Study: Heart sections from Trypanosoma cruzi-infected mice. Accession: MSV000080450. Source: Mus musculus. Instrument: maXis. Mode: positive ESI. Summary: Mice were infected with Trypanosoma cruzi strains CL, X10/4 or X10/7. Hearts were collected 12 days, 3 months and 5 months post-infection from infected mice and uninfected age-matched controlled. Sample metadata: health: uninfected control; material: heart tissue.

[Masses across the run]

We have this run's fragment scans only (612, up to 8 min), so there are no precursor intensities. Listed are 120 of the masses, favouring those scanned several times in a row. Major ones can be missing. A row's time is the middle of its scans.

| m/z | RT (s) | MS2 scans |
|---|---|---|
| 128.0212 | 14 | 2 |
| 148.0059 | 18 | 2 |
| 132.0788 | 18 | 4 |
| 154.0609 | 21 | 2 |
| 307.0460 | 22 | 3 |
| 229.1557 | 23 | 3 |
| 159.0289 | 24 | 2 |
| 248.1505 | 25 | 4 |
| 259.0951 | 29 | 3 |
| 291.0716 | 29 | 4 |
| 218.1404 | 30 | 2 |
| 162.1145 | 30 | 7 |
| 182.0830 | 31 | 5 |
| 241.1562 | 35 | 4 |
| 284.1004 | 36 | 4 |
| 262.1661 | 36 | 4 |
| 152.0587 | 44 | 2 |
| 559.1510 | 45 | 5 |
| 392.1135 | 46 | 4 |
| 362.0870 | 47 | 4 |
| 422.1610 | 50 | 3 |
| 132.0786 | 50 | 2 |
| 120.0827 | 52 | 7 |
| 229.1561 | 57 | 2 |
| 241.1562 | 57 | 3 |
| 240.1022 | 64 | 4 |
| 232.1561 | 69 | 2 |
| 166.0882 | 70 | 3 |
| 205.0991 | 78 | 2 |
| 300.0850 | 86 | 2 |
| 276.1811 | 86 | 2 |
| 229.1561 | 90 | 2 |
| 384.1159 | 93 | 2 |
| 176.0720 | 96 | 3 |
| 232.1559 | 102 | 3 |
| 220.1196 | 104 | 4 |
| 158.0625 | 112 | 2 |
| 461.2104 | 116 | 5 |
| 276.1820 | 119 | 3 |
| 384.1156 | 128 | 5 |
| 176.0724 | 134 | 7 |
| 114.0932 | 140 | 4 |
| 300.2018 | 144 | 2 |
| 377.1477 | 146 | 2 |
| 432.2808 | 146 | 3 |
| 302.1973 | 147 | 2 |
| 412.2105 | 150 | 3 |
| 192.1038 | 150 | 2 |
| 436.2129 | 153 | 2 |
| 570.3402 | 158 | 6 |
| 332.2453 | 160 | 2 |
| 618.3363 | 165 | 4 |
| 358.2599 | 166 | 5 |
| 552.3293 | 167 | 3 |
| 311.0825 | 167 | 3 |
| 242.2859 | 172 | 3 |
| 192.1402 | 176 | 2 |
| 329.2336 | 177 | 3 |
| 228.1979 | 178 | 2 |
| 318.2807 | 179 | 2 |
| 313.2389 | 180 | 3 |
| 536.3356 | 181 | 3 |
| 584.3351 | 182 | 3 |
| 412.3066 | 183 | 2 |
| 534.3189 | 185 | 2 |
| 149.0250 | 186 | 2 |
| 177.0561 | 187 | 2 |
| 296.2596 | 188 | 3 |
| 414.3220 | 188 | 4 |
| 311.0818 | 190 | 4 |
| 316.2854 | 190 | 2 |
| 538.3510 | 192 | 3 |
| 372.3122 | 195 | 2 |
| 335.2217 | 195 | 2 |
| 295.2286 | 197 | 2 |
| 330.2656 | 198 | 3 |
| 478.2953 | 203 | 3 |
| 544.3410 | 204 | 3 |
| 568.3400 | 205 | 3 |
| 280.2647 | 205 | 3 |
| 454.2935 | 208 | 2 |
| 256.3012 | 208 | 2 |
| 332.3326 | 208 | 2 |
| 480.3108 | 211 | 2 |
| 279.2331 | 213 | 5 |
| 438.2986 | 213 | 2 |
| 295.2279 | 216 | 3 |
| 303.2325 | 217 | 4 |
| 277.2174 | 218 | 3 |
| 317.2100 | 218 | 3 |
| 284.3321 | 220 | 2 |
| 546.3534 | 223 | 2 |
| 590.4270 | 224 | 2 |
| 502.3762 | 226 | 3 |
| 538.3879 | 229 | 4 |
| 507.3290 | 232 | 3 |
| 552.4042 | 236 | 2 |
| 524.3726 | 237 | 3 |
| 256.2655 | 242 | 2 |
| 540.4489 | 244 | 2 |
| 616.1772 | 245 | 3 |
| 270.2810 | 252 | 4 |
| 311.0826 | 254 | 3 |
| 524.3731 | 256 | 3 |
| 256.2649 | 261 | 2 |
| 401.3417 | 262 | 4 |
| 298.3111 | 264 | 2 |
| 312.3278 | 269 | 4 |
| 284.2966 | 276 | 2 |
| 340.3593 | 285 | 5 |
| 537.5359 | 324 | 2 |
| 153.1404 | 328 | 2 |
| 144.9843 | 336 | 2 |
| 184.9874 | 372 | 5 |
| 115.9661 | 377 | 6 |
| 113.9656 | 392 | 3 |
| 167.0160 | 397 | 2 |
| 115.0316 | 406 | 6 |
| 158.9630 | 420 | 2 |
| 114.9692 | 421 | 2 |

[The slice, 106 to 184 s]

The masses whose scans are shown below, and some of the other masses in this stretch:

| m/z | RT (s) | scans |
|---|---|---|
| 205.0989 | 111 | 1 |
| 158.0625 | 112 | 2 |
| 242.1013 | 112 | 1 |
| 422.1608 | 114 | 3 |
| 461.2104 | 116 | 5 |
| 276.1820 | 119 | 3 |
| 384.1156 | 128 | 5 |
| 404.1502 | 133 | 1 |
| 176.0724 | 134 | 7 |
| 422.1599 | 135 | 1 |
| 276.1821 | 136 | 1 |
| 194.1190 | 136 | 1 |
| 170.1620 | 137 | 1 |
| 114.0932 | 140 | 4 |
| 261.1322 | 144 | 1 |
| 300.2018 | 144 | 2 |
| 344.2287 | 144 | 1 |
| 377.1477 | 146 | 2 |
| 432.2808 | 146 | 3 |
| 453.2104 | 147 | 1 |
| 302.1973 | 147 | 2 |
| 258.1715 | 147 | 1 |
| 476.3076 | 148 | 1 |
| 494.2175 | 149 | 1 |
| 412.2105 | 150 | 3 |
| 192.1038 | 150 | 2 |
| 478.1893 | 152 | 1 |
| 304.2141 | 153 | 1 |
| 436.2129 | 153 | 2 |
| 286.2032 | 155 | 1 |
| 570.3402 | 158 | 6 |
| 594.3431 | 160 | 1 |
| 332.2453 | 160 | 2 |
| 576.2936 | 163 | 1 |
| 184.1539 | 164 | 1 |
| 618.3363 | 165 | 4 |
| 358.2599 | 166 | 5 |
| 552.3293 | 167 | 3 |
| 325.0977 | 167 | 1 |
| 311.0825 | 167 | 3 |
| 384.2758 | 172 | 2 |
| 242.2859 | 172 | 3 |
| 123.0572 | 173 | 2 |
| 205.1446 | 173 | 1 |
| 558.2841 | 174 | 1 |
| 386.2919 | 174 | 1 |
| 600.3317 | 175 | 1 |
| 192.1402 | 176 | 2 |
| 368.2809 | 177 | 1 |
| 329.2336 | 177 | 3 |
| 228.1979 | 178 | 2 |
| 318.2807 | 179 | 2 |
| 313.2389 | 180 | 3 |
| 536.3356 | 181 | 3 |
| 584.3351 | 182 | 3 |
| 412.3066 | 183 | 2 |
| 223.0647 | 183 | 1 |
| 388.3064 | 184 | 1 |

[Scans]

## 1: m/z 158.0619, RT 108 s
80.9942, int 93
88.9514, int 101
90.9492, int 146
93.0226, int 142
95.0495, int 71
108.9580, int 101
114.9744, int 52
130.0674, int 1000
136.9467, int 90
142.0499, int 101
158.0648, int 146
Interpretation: Best ion formula, uncertain: C10H8NO+.
Assigned peaks: 130.0674 C9H8N+ (CO lost)
Candidates, with the chance of each: 18% Indole-3-acetic acid, O=C(O)Cc1c[nH]c2ccccc12 as [M+H-H2O]+ | 4% 1,1a-dihydrocyclopropa[c]quinolin-2-one, O=C1N=c2ccccc2=C2CC12 as [M+H]+ | 78% something else

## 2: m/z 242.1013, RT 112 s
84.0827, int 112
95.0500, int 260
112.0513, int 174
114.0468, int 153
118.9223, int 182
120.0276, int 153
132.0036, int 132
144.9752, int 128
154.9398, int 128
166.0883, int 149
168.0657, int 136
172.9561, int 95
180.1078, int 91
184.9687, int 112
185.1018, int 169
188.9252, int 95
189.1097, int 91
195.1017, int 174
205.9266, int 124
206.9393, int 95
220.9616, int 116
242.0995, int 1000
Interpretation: The ion is C9H17NNaO5+. This ion alone may not settle the call.

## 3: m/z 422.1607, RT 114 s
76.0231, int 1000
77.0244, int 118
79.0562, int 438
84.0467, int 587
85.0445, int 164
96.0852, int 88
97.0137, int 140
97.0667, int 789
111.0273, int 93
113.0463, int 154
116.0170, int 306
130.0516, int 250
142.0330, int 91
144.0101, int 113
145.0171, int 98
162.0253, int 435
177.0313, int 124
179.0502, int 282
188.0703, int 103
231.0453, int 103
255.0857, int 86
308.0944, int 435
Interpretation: Likely formula C16H27N3O8S ([M+H]+, ion C16H28N3O8S+).
Assigned peaks: 76.0231 C2H6NS+ | 79.0562 C6H7+ | 84.0467 C4H6NO+ | 97.0667 C6H9O+ | 111.0273 C6H7S+ | 116.0170 C4H6NOS+ | 130.0516 C5H8NO3+ | 142.0330 C6H8NOS+ | 162.0253 C5H8NO3S+ | 177.0313 C8H5N2O3+ | 255.0857 C7H15N2O8+ (C9H13NS lost)

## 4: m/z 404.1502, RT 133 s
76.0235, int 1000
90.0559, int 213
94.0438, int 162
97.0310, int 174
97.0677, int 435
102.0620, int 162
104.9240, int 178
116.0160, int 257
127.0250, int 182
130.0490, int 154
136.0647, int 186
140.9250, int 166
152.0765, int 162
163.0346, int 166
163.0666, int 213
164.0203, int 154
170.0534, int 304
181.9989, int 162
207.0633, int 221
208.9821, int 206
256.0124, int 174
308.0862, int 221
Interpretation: Best ion formula, uncertain: C16H26N3O7S+. A better scan would help confirm this.
Assigned peaks: 76.0235 C2H6NS+ | 90.0559 C3H8NO2+ | 97.0310 C5H5O2+ | 152.0765 C5H14NO2S+ | 163.0346 C8H7N2S+ | 164.0203 C4H6NO6+ | 207.0633 C6H11N2O6+ (C10H15NOS lost)
Candidates for C16H25N3O7S [M+H]+, with the chance of each: 25% NC(CCC(=O)NC(CSC1CCCC(=O)C1)C(=O)NCC(=O)O)C(=O)O | 3% CC1C(=O)CCC1SCC(NC(=O)CCC(N)C(=O)O)C(=O)NCC(=O)O (in silico) | 72% something else

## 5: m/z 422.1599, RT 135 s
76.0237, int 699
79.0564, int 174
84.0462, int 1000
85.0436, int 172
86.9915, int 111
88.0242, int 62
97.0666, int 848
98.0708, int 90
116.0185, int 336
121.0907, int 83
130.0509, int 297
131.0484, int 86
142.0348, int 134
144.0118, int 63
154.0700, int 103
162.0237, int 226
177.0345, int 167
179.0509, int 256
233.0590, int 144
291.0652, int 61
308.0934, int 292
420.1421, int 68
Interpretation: Likely formula C16H27N3O8S ([M+H]+, ion C16H28N3O8S+).
Assigned peaks: 76.0237 C2H6NS+ | 79.0564 C6H7+ | 84.0462 C4H6NO+ | 86.9915 C3H3OS+ | 88.0242 C3H6NS+ | 97.0666 C6H9O+ | 116.0185 C4H6NOS+ | 130.0509 C5H8NO3+ | 144.0118 C5H6NO2S+ | 154.0700 C8H12NS+ | 162.0237 C5H8NO3S+ | 233.0590 C8H13N2O4S+ (C8H15NO4 lost) | 291.0652 C10H15N2O6S+ (C6H13NO2 lost)

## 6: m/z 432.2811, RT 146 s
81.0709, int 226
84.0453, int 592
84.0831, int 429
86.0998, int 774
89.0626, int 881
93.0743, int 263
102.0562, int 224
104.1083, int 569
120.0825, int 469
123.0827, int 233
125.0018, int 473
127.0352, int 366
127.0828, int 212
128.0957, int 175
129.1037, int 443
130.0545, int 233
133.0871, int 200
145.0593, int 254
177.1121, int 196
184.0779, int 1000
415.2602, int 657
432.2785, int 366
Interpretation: Best ion formula, uncertain: C18H42NO10+. This spectrum alone may not be enough to confirm it.

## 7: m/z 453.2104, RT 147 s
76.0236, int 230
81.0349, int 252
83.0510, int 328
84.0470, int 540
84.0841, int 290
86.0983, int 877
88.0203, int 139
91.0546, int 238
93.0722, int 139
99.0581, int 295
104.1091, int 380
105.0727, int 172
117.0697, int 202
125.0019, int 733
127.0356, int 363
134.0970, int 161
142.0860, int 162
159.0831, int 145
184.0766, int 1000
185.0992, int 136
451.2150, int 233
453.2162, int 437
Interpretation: Fragments with one fitting formula: 104.1091 C5H14NO+, 99.0581 C4H7N2O+, 93.0722 C7H9+, 86.0983 C5H12N+, 84.0470 C4H6NO+.

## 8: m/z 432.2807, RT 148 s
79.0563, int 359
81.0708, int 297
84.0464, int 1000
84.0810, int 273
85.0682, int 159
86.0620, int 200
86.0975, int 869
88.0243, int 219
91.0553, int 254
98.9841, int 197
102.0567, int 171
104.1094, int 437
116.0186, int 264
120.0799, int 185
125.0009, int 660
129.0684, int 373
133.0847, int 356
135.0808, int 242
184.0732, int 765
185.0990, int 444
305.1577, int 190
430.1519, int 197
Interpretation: Fragments with one fitting formula: 104.1094 C5H14NO+, 102.0567 C4H8NO2+, 86.0975 C5H12N+, 86.0620 C4H8NO+, 84.0810 C5H10N+, 84.0464 C4H6NO+, 79.0563 C6H7+.

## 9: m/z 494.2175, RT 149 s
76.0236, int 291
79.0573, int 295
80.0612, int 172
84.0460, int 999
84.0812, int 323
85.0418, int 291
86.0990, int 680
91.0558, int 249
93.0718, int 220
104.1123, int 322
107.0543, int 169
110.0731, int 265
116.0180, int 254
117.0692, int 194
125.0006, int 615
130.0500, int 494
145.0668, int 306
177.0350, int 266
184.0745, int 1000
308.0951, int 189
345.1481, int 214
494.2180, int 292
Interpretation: Fragments with one fitting formula: 93.0718 C7H9+, 86.0990 C5H12N+, 85.0418 C3H5N2O+, 84.0812 C5H10N+, 84.0460 C4H6NO+.

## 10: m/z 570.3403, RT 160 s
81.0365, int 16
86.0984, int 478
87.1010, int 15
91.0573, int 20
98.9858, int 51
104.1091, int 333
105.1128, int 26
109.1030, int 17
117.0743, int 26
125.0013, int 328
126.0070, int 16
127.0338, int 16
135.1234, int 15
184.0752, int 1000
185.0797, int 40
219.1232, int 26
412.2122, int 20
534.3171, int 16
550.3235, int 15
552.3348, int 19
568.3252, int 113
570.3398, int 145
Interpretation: Fragments with one fitting formula: 104.1091 C5H14NO+, 86.0984 C5H12N+.

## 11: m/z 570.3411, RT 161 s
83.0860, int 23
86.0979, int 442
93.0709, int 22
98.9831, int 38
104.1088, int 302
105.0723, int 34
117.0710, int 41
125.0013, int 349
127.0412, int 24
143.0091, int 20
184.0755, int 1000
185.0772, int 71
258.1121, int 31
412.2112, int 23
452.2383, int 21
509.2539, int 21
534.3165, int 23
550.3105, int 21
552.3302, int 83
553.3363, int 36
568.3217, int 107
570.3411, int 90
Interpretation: Fragments with one fitting formula: 104.1088 C5H14NO+, 86.0979 C5H12N+.

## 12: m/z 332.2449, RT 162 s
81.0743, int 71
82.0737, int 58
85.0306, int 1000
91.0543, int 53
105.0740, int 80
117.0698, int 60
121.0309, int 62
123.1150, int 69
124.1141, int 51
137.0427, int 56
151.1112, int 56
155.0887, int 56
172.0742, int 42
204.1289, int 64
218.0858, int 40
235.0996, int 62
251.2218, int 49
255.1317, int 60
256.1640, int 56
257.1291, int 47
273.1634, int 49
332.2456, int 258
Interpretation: Best ion formula, uncertain: C17H34NO5+. A better scan would help confirm this.
Assigned peaks: 85.0306 C4H5O2+ | 91.0543 C7H7+ | 117.0698 C9H9+ | 121.0309 C7H5O2+ | 124.1141 C8H14N+ | 155.0887 C12H11+ | 332.2456 precursor

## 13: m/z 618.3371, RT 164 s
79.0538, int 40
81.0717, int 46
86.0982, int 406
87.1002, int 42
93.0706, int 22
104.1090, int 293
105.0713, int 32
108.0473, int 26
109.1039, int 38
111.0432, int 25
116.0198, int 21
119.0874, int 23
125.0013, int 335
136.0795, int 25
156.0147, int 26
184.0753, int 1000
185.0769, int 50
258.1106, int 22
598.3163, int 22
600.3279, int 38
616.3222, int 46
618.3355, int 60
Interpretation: Likely formula C30H52NO10P ([M+H]+, ion C30H53NO10P+).
Assigned peaks: 79.0538 C6H7+ | 81.0717 C6H9+ | 86.0982 C5H12N+ | 104.1090 C5H14NO+ | 125.0013 C2H6O4P+ | 184.0753 C5H15NO4P+

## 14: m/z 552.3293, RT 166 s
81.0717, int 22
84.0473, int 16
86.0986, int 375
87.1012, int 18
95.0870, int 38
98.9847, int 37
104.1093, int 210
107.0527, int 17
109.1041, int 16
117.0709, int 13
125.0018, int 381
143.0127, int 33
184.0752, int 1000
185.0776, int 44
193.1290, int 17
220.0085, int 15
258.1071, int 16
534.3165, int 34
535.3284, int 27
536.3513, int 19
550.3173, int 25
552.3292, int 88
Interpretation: A weak lead: PC 18:1;O, C26H50NO9P, [M+H]+.
Assigned peaks: 86.0986 C5H12N+ | 104.1093 C5H14NO+ | 125.0018 C2H6O4P+ | 184.0752 C5H15NO4P+ | 552.3292 precursor

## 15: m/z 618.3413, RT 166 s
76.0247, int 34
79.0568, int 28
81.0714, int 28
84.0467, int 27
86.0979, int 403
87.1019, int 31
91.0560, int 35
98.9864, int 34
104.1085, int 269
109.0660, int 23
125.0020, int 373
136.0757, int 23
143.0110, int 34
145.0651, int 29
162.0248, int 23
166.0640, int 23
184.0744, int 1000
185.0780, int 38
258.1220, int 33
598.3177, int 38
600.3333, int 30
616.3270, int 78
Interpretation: Likely formula C30H52NO10P ([M+H]+, ion C30H53NO10P+). Likely class: Glycerophospholipids.
Assigned peaks: 86.0979 C5H12N+ | 104.1085 C5H14NO+ | 125.0020 C2H6O4P+ | 184.0744 C5H15NO4P+

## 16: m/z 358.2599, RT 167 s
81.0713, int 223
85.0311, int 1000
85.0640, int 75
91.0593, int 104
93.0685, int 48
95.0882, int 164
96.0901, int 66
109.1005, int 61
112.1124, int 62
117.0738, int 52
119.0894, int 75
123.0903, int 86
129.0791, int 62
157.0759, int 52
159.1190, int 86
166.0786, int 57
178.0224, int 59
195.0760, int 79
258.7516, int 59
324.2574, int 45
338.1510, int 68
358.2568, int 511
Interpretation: Fragments with one fitting formula: 112.1124 C7H14N+, 95.0882 C7H11+, 85.0311 C4H5O2+, 81.0713 C6H9+.

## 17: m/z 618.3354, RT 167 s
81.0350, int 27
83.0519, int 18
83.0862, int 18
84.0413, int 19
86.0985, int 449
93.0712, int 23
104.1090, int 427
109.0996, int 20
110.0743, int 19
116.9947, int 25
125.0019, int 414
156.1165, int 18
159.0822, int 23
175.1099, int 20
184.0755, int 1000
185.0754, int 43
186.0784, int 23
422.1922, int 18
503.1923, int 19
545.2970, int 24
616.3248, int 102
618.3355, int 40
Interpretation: Best ion formula, uncertain: C30H51NO10P+. The selected precursor is its M+2 isotope peak.

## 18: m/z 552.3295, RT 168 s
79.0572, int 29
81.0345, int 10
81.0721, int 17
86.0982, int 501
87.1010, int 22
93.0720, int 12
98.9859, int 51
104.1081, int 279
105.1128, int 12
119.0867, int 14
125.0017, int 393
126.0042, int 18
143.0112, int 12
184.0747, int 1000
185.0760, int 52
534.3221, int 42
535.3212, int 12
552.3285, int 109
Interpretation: A weak lead: PC 18:1;O, C26H50NO9P, [M+H]+.
Assigned peaks: 86.0982 C5H12N+ | 98.9859 H4O4P+ | 104.1081 C5H14NO+ | 125.0017 C2H6O4P+ | 184.0747 C5H15NO4P+ | 534.3221 C26H49NO8P+ (H2O lost)

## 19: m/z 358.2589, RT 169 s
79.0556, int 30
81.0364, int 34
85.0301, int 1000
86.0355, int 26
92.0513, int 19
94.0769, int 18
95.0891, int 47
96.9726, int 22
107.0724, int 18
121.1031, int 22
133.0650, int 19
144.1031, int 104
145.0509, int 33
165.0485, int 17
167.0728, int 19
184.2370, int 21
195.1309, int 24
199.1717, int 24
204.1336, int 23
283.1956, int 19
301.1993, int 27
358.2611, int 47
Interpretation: Likely formula C19H35NO5 ([M+H]+, ion C19H36NO5+).
Assigned peaks: 85.0301 C4H5O2+ | 144.1031 C7H14NO2+ | 358.2611 precursor

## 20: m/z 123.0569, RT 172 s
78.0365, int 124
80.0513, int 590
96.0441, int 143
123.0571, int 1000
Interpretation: Likely Nicotinamide, NC(=O)c1cccnc1 (C6H6N2O, [M+H]+). A better scan would help confirm this.
Assigned peaks: 78.0365 C5H4N+ (CH3NO lost) | 80.0513 C5H6N+ (HNCO lost) | 96.0441 C5H6NO+ (HCN lost) | 123.0571 precursor
Candidates for C6H6N2O [M+H]+, with the chance of each: 86% Nicotinamide, NC(=O)c1cccnc1 | 14% something else

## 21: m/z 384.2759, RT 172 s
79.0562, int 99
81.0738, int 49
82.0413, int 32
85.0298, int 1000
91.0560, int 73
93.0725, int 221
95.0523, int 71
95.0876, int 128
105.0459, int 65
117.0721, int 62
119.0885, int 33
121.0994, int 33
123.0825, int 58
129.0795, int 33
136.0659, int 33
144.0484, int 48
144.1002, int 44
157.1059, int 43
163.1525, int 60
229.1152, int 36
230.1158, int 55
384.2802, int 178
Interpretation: Best ion formula, uncertain: C21H38NO5+. Likely class: Fatty Acyls.
Assigned peaks: 79.0562 C6H7+ | 85.0298 C4H5O2+ | 91.0560 C7H7+ | 93.0725 C7H9+ | 95.0876 C7H11+ | 117.0721 C9H9+ | 123.0825 C8H11O+ | 384.2802 precursor

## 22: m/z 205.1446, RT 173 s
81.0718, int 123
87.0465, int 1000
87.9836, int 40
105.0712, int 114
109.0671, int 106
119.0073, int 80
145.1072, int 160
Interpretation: Best ion formula, uncertain: C10H21O4+.
Assigned peaks: 81.0718 C6H9+ | 87.0465 C4H7O2+ (C6H14O2 lost) | 105.0712 C8H9+ | 109.0671 C7H9O+

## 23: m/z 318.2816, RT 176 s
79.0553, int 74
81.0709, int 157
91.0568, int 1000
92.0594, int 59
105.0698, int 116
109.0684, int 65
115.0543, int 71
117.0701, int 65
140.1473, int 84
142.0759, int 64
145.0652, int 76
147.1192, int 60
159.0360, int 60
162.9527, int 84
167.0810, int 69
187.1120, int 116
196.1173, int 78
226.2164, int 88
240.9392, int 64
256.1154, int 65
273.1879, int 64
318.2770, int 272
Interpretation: Best ion formula, uncertain: C21H36NO+.
Assigned peaks: 79.0553 C6H7+ | 81.0709 C6H9+ | 91.0568 C7H7+ | 105.0698 C8H9+ | 115.0543 C9H7+ | 117.0701 C9H9+ | 145.0652 C10H9O+ | 147.1192 C11H15+ (C10H21NO lost) | 226.2164 C14H28NO+ (C7H8 lost)

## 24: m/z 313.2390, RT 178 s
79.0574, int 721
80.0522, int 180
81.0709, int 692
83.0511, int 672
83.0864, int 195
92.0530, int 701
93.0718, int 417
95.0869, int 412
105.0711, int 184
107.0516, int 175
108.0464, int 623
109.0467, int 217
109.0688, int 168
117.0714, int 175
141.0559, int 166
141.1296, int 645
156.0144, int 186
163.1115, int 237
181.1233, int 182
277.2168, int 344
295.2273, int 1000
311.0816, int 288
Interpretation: Likely formula C18H32O4 ([M+H]+, ion C18H33O4+).
Assigned peaks: 81.0709 C6H9+ | 83.0511 C5H7O+ | 83.0864 C6H11+ | 93.0718 C7H9+ | 95.0869 C7H11+ | 105.0711 C8H9+ | 107.0516 C7H7O+ | 117.0714 C9H9+ | 141.0559 C7H9O3+ (C11H24O lost) | 141.1296 C9H17O+ (C9H16O3 lost) | 163.1115 C11H15O+ | 181.1233 C11H17O2+ (C7H16O2 lost) | 277.2168 C18H29O2+ (2 H2O lost) | 295.2273 C18H31O3+ (H2O lost)

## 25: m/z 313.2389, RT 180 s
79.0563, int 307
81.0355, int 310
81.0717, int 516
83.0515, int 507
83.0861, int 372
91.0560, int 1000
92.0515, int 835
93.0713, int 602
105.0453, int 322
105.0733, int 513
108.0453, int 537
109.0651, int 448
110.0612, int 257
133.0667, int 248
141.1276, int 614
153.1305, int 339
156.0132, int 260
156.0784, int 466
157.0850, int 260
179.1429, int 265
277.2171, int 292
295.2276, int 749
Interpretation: Likely formula C18H32O4 ([M+H]+, ion C18H33O4+).
Assigned peaks: 79.0563 C6H7+ | 81.0355 C5H5O+ | 81.0717 C6H9+ | 83.0515 C5H7O+ | 83.0861 C6H11+ | 91.0560 C7H7+ | 93.0713 C7H9+ | 109.0651 C7H9O+ | 133.0667 C9H9O+ | 141.1276 C9H17O+ (C9H16O3 lost) | 153.1305 C10H17O+ (C8H16O3 lost) | 179.1429 C12H19O+ (C6H14O3 lost) | 277.2171 C18H29O2+ (2 H2O lost) | 295.2276 C18H31O3+ (H2O lost)

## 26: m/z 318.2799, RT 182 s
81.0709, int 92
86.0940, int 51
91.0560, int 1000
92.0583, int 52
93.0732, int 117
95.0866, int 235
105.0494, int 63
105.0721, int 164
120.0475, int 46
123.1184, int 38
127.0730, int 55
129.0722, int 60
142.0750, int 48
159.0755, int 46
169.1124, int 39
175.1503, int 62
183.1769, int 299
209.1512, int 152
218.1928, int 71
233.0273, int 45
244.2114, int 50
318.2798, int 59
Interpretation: Best ion formula, uncertain: C21H36NO+.
Assigned peaks: 81.0709 C6H9+ | 91.0560 C7H7+ | 95.0866 C7H11+ | 105.0721 C8H9+ | 120.0475 C7H6NO+ (C14H30 lost) | 129.0722 C10H9+ | 175.1503 C13H19+ (C8H17NO lost) | 183.1769 C12H23O+ (C9H13N lost) | 218.1928 C15H24N+ (C6H12O lost) | 318.2798 precursor

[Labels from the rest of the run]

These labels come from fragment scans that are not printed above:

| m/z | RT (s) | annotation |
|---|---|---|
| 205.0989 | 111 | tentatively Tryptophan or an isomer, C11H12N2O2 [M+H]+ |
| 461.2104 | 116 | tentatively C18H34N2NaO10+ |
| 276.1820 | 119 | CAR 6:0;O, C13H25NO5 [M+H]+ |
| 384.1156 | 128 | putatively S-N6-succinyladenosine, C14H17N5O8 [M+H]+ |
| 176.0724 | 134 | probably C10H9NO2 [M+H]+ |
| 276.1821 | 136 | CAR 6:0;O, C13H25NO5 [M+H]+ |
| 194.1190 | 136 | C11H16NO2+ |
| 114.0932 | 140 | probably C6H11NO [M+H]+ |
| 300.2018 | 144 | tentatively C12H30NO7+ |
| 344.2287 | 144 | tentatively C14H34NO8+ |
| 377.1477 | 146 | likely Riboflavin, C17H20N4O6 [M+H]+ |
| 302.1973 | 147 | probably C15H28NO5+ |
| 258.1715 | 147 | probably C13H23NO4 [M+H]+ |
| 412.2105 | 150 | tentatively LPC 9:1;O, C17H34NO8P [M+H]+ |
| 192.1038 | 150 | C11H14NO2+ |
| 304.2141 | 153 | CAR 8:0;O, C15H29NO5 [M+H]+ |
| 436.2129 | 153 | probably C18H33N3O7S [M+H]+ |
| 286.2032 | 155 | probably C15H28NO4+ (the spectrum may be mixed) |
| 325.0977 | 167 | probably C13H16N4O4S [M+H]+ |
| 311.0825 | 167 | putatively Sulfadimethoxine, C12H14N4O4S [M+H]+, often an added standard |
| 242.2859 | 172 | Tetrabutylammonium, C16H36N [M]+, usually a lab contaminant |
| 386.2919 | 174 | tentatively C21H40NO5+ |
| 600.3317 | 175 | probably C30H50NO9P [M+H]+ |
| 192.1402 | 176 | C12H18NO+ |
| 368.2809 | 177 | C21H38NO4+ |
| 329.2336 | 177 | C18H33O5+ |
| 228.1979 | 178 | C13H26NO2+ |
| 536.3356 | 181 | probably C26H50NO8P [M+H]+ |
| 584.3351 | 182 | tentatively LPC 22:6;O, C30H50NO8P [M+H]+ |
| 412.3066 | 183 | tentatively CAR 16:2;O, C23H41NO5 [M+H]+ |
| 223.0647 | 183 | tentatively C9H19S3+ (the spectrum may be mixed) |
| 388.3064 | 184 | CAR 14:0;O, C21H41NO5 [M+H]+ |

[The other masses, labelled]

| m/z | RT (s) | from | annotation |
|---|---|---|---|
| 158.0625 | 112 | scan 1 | tentatively C10H8NO+ |
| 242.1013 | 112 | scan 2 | probably C9H17NNaO5+ |
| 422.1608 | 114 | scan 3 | probably C16H27N3O8S [M+H]+ |
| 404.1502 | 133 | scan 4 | tentatively C16H26N3O7S+ |
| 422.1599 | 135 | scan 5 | probably C16H27N3O8S [M+H]+ |
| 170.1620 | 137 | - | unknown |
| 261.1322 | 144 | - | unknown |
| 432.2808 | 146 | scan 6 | tentatively C18H42NO10+ |
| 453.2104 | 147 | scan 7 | unknown |
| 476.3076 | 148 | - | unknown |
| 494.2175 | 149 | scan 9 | unknown |
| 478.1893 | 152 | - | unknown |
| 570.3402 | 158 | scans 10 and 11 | unknown |
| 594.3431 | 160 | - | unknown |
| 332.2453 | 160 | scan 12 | tentatively C17H34NO5+ |
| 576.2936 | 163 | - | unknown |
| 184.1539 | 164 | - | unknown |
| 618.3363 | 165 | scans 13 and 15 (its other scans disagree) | probably C30H52NO10P [M+H]+ |
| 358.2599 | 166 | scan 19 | probably C19H35NO5 [M+H]+ |
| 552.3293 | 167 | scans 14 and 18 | tentatively PC 18:1;O, C26H50NO9P [M+H]+ |
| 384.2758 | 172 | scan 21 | tentatively C21H38NO5+ |
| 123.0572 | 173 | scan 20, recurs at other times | likely Nicotinamide, C6H6N2O [M+H]+ (perhaps background, or a peak's tail) |
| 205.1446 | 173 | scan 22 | tentatively C10H21O4+ |
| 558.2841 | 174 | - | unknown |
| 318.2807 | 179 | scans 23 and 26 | tentatively C21H36NO+ |
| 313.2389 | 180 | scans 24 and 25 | probably C18H32O4 [M+H]+ |